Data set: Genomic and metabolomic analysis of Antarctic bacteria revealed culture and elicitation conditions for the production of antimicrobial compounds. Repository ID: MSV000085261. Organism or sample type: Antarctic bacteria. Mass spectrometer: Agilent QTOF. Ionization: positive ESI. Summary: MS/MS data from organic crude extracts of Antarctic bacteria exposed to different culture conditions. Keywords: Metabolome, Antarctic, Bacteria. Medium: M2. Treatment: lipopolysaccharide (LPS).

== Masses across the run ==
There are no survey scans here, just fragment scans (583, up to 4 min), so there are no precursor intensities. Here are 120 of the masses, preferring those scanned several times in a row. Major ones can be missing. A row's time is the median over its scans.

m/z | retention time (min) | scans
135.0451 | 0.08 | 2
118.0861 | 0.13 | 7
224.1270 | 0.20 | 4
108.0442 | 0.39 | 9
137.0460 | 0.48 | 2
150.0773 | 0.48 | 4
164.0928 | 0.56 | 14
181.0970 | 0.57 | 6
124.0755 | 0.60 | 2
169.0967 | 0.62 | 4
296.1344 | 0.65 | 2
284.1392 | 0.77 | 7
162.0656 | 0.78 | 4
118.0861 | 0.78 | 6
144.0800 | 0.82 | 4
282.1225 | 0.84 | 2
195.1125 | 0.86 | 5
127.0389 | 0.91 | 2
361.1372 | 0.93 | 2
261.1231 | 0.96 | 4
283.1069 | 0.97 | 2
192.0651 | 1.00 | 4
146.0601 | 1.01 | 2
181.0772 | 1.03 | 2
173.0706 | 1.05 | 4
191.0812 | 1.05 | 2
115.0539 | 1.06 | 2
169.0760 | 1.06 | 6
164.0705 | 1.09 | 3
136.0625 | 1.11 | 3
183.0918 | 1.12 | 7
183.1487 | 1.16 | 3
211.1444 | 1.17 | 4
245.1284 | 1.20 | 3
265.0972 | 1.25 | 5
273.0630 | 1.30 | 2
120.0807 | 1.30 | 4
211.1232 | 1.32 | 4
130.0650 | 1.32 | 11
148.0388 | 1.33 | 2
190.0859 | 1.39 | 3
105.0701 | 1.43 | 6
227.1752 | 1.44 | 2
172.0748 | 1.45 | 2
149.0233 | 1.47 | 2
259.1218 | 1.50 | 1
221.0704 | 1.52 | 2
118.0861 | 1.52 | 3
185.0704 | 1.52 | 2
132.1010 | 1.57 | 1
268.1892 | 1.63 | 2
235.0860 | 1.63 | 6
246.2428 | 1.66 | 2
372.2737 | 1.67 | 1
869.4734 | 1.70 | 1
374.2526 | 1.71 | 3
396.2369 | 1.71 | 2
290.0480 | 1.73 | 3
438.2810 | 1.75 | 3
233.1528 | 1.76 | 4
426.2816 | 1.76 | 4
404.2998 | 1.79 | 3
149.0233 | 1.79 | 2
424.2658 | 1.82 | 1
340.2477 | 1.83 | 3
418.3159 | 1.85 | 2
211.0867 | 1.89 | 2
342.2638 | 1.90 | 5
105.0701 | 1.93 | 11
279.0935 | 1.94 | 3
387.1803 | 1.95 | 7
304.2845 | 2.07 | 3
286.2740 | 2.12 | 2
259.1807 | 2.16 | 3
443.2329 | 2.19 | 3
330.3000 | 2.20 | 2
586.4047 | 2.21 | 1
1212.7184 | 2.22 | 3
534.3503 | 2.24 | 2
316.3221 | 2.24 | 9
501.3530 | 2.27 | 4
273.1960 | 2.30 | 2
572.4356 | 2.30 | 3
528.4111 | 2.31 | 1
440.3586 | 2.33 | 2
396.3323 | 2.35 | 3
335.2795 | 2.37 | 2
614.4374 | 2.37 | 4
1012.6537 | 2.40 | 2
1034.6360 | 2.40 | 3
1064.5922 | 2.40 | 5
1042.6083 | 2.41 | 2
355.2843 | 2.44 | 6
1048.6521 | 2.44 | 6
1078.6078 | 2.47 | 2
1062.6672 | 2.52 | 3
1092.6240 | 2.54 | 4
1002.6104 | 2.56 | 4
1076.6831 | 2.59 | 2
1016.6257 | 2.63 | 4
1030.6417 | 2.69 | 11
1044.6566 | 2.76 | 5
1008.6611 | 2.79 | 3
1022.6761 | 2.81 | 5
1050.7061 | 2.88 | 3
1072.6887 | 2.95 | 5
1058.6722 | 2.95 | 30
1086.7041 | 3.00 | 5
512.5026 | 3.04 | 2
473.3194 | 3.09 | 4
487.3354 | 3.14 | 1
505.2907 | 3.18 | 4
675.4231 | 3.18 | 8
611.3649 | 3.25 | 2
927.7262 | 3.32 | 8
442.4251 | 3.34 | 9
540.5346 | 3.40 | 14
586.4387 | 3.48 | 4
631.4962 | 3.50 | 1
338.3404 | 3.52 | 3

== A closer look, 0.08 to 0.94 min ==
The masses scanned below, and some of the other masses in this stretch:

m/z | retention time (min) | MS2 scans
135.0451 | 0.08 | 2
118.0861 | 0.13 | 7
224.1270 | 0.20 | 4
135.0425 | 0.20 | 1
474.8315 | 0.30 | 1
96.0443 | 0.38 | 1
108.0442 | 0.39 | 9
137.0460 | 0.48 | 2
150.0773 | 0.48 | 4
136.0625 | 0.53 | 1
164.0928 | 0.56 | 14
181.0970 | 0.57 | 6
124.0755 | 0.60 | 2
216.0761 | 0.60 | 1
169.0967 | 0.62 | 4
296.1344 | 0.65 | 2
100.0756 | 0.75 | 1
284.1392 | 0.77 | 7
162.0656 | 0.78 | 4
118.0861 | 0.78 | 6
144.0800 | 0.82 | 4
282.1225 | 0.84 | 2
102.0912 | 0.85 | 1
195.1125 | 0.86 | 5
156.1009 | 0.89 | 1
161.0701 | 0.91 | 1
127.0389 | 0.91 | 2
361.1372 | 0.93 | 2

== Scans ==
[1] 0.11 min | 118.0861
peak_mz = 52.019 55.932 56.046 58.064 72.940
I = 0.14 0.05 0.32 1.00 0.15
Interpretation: The ion is C5H12NO2+. Estimated probability 1.00.
Peak formulas, by exact mass: 58.064 = C3H8N+ | 52.019 = C3H2N+

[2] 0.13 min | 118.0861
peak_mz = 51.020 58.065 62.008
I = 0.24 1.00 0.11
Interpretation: The ion is C5H12NO2+. Estimated probability 0.99.
Peak formulas, by exact mass: 58.065 = C3H8N+

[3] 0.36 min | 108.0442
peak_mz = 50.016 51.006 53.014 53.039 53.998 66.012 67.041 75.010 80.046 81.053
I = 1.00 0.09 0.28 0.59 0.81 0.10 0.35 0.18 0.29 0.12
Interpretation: The ion is C6H6NO+. Estimated probability 0.96.
Peak formulas, by exact mass: 53.998 = C2NO+ | 53.039 = C4H5+

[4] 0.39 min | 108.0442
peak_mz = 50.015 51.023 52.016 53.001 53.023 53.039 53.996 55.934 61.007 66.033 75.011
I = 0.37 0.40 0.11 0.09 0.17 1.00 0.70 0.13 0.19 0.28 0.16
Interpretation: The ion is C6H6NO+. Estimated probability 0.96.
Peak formulas, by exact mass: 66.033 = C4H4N+ | 53.996 = C2NO+ | 53.039 = C4H5+ | 53.001 = C3HO+ | 51.023 = C4H3+

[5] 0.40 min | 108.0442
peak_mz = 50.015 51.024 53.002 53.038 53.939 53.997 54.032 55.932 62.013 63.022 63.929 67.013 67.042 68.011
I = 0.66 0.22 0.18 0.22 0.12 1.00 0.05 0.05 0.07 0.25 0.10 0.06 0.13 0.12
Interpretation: The ion is C6H6NO+. Estimated probability 0.97.
Peak formulas, by exact mass: 63.022 = C5H3+ | 54.032 = C3H4N+ | 53.997 = C2NO+ | 53.038 = C4H5+ | 53.002 = C3HO+ | 51.024 = C4H3+

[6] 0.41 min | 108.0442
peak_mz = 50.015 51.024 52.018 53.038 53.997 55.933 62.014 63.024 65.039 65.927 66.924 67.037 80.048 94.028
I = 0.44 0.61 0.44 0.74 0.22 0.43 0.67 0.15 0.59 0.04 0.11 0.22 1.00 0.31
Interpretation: The ion is C6H6NO+. Estimated probability 1.00.
Peak formulas, by exact mass: 94.028 = C5H4NO+ | 80.048 = C5H6N+ | 65.039 = C5H5+ | 63.024 = C5H3+ | 53.997 = C2NO+ | 53.038 = C4H5+ | 52.018 = C3H2N+ | 51.024 = C4H3+

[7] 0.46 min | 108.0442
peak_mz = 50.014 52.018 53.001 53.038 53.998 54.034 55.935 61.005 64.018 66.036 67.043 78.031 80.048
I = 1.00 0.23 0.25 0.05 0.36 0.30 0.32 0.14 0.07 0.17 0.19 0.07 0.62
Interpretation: The ion is C6H6NO+. Estimated probability 0.98.
Peak formulas, by exact mass: 80.048 = C5H6N+ | 64.018 = C4H2N+ | 54.034 = C3H4N+ | 53.998 = C2NO+ | 53.038 = C4H5+ | 53.001 = C3HO+

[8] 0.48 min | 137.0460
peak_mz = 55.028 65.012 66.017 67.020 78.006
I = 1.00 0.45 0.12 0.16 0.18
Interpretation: Ion C5H5N4O+, likely [M+H]+ of C5H4N4O; structure open. Estimated probability 0.97.
Chance of each structure for C5H4N4O [M+H]+: 0.12 8H-purin-2-ol, Oc1ncc2c(n1)=NCN=2 | 0.12 Allopurinol, Oc1ncnc2n[nH]cc12 | 0.10 Hypoxanthine, Oc1ncnc2nc[nH]c12 | 0.66 none of these
Peak formulas, by exact mass: 65.012 = C3HN2+ | 55.028 = C2H3N2+

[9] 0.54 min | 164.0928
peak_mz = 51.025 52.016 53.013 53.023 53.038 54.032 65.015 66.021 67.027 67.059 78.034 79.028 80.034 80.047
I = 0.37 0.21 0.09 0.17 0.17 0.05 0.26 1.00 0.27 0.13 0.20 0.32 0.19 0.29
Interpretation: Ion C7H10N5+, likely [M+H]+ of C7H9N5; structure open. Estimated probability 0.94.
Chance of each structure for C7H9N5 [M+H]+: 0.43 6-dimethylaminopurine, CN(C)c1ncnc2nc[nH]c12 | 0.05 N,N-dimethylpurin-4-amine, CN(C)C12N=CN=CC1=NC=N2 | 0.52 none of these
Peak formulas, by exact mass: 79.028 = C4H3N2+ | 78.034 = C5H4N+ | 65.015 = C3HN2+ | 53.038 = C4H5+ | 53.013 = C2HN2+ | 52.016 = C3H2N+

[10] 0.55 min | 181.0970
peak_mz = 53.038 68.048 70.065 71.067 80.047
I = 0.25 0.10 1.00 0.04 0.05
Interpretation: The ion is C9H13N2O2+. Estimated probability 0.99.
Peak formulas, by exact mass: 70.065 = C4H8N+ | 68.048 = C4H6N+ | 53.038 = C4H5+

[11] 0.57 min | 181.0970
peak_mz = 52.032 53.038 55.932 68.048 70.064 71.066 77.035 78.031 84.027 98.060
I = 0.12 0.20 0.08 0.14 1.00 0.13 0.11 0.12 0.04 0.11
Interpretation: The ion is C9H13N2O2+. Estimated probability 0.99.
Peak formulas, by exact mass: 98.060 = C5H8NO+ | 70.064 = C4H8N+ | 68.048 = C4H6N+ | 53.038 = C4H5+

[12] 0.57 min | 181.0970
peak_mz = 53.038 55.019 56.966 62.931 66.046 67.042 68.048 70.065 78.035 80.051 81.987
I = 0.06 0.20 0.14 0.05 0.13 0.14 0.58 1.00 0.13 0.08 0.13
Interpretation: The ion is C9H13N2O2+. Estimated probability 0.99.
Peak formulas, by exact mass: 80.051 = C5H6N+ | 70.065 = C4H8N+ | 68.048 = C4H6N+ | 53.038 = C4H5+

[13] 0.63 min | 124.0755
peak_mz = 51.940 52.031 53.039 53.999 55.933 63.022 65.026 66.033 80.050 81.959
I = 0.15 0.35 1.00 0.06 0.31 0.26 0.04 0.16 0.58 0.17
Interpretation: Ion C7H10NO+, likely [M+H]+ of C7H9NO; structure open. Estimated probability 0.94.
Peak formulas, by exact mass: 80.050 = C5H6N+ | 66.033 = C4H4N+ | 63.022 = C5H3+ | 53.999 = C2NO+ | 53.039 = C4H5+

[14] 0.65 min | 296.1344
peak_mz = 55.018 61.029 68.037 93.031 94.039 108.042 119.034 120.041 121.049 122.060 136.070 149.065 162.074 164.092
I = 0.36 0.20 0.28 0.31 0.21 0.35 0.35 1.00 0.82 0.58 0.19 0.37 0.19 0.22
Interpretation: [M+H]+ of C12H17N5O4, probably N6,N6-Dimethyladenosine, CN(C)c1ncnc2c1ncn2C1OC(CO)C(O)C1O. A better scan would help confirm this. Estimated probability 0.72.
Chance of each structure for C12H17N5O4 [M+H]+: 0.72 N6,N6-Dimethyladenosine, CN(C)c1ncnc2c1ncn2C1OC(CO)C(O)C1O | 0.04 CN(C)c1ncnc2c1cnn2C1OC(CO)C(O)C1O | 0.24 none of these
Peak formulas, by exact mass: 136.070 = C3H10N3O3+ | 122.060 = C7H8NO+ | 121.049 = C4H9O4+ | 94.039 = C4H4N3+ | 61.029 = C2H5O2+ | 55.018 = C3H3O+

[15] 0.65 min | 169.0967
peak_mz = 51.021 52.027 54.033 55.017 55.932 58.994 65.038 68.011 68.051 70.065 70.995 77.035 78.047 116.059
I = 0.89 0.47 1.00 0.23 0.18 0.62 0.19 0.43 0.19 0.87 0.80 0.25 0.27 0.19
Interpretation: Ion C8H13N2O2+, likely [M+H]+ of C8H12N2O2; structure open. Some main peaks are unassigned, so the spectrum may be mixed.

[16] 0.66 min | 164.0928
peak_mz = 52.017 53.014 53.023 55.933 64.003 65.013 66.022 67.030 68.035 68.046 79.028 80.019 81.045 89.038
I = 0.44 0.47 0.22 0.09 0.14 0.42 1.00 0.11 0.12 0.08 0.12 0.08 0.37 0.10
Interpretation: Ion C7H10N5+, likely [M+H]+ of C7H9N5; structure open. Estimated probability 0.94.
Chance of each structure for C7H9N5 [M+H]+: 0.26 6-dimethylaminopurine, CN(C)c1ncnc2nc[nH]c12 | 0.06 N,N-dimethylpurin-4-amine, CN(C)C12N=CN=CC1=NC=N2 | 0.68 none of these
Peak formulas, by exact mass: 81.045 = C4H5N2+ | 79.028 = C4H3N2+ | 67.030 = C3H3N2+ | 65.013 = C3HN2+ | 53.014 = C2HN2+ | 52.017 = C3H2N+

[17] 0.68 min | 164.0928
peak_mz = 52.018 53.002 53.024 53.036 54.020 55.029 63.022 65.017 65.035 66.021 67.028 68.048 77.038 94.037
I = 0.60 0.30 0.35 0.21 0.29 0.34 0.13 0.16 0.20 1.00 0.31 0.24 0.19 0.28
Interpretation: Ion C7H10N5+, likely [M+H]+ of C7H9N5; structure open. Estimated probability 0.95.
Chance of each structure for C7H9N5 [M+H]+: 0.21 6-dimethylaminopurine, CN(C)c1ncnc2nc[nH]c12 | 0.79 none of these
Peak formulas, by exact mass: 68.048 = C4H6N+ | 67.028 = C3H3N2+ | 55.029 = C2H3N2+ | 52.018 = C3H2N+

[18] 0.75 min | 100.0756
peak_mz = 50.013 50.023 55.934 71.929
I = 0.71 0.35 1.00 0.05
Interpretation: The ion is C5H10NO+. A better scan would help confirm this. Some main peaks are unassigned, so the spectrum may be mixed.

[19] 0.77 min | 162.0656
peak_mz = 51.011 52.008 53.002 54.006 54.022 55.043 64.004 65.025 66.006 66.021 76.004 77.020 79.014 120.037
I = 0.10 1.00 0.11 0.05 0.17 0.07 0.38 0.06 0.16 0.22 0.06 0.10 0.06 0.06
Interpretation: Ion formula probably C8H8N3O+. A better scan would help confirm this. Some main peaks are unassigned, so the spectrum may be mixed.

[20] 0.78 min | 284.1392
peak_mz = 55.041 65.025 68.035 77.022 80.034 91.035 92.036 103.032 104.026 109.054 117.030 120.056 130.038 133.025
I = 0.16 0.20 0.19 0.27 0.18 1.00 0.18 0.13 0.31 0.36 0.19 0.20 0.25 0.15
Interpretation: Ion C16H18N3O2+, likely [M+H]+ of C16H17N3O2; structure open. A better scan would help confirm this. Estimated probability 0.75.
Peak formulas, by exact mass: 130.038 = C7H4N3+ | 120.056 = C6H6N3+

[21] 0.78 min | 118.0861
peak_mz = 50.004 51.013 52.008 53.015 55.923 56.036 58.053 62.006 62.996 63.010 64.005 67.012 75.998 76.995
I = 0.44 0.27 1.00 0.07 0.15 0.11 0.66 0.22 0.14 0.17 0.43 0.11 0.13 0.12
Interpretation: Ion formula probably C5H12NO2+. A better scan would help confirm this. Some main peaks are unassigned, so the spectrum may be mixed.

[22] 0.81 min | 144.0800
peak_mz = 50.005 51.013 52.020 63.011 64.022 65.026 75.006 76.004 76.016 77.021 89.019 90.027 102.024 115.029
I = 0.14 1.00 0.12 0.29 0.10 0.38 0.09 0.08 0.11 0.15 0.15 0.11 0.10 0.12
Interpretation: The ion is C10H10N+. A better scan would help confirm this. Some main peaks are unassigned, so the spectrum may be mixed.

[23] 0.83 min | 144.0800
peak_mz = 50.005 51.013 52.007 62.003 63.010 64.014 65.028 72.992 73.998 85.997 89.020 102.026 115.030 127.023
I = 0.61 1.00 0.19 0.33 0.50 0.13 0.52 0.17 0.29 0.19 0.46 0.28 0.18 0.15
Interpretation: The ion is C10H10N+. A better scan would help confirm this. Some main peaks are unassigned, so the spectrum may be mixed.

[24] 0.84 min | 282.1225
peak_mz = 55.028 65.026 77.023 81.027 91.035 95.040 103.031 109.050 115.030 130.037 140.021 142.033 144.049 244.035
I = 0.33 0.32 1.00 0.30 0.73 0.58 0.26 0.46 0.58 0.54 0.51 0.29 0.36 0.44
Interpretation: Ion formula probably C16H16N3O2+. A better scan would help confirm this. Some main peaks are unassigned, so the spectrum may be mixed.

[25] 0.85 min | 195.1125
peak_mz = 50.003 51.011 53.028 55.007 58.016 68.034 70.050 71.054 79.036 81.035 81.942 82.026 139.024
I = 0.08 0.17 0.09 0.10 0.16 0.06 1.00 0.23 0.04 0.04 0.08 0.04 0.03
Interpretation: Ion formula probably C10H15N2O2+. A better scan would help confirm this. Some main peaks are unassigned, so the spectrum may be mixed.

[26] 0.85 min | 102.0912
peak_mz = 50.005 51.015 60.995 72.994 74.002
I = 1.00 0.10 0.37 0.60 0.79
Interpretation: Ion formula probably C5H12NO+. Some main peaks are unassigned, so the spectrum may be mixed.

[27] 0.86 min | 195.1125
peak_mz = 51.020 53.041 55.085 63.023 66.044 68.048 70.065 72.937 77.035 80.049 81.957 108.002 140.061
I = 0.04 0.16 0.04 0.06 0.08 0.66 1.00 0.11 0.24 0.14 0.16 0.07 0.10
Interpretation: Likely O=C1C2CCCN2C(=O)C2CCCN12 or a close isomer (C10H14N2O2, [M+H]+). Estimated probability 0.70.
Peak formulas, by exact mass: 80.049 = C5H6N+ | 70.065 = C4H8N+ | 68.048 = C4H6N+ | 63.023 = C5H3+

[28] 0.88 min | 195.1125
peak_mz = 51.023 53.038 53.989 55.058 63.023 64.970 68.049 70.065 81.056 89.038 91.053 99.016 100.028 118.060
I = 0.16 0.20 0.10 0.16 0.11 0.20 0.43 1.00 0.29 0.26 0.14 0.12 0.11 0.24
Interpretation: Ion formula probably C10H15N2O2+. Estimated probability 0.60.
Peak formulas, by exact mass: 91.053 = C7H7+ | 89.038 = C7H5+ | 70.065 = C4H8N+ | 68.049 = C4H6N+ | 63.023 = C5H3+ | 53.038 = C4H5+ | 51.023 = C4H3+

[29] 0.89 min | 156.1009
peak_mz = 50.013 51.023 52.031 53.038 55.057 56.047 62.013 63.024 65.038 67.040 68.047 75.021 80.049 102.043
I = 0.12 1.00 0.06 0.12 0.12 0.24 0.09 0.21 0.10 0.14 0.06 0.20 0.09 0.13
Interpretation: Ion C8H14NO2+, likely [M+H]+ of C8H13NO2; structure open. Estimated probability 0.82.
Peak formulas, by exact mass: 80.049 = C5H6N+ | 65.038 = C5H5+ | 63.024 = C5H3+ | 53.038 = C4H5+ | 51.023 = C4H3+

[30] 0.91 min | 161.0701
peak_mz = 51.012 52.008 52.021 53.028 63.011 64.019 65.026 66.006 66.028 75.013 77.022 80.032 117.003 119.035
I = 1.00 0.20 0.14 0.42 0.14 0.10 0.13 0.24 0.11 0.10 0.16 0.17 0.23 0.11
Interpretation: Low-mass fragments fit 64.019 C4H2N+. No confident formula. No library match.

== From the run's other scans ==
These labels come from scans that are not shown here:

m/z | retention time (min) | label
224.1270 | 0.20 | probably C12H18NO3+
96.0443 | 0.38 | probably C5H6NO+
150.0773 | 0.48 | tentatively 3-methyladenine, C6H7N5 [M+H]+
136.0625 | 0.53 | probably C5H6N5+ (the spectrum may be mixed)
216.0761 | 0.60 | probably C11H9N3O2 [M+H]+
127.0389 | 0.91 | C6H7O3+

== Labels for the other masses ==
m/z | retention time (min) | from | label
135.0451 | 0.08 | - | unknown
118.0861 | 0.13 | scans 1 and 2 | C5H12NO2+
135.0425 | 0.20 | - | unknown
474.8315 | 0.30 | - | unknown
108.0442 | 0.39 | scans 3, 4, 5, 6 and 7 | C6H6NO+
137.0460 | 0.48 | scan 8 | probably C5H4N4O [M+H]+
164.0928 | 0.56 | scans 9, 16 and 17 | probably C7H9N5 [M+H]+
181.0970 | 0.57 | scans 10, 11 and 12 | C9H13N2O2+
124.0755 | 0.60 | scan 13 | probably C7H9NO [M+H]+
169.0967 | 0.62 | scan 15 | probably C8H12N2O2 [M+H]+ (the spectrum may be mixed)
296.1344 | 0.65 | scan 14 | likely N6,N6-Dimethyladenosine, C12H17N5O4 [M+H]+
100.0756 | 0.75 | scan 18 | probably C5H10NO+ (the spectrum may be mixed)
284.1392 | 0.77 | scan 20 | probably C16H17N3O2 [M+H]+
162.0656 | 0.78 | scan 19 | tentatively C8H8N3O+ (the spectrum may be mixed)
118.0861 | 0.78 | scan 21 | tentatively C5H12NO2+ (the spectrum may be mixed)
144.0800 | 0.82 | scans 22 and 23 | probably C10H10N+ (the spectrum may be mixed)
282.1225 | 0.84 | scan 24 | tentatively C16H16N3O2+ (the spectrum may be mixed)
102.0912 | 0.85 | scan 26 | tentatively C5H12NO+ (the spectrum may be mixed)
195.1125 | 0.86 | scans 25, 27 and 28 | likely O=C1C2CCCN2C(=O)C2CCCN12 or an isomer, C10H14N2O2 [M+H]+
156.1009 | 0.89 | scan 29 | probably C8H13NO2 [M+H]+
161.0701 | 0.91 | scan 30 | unknown
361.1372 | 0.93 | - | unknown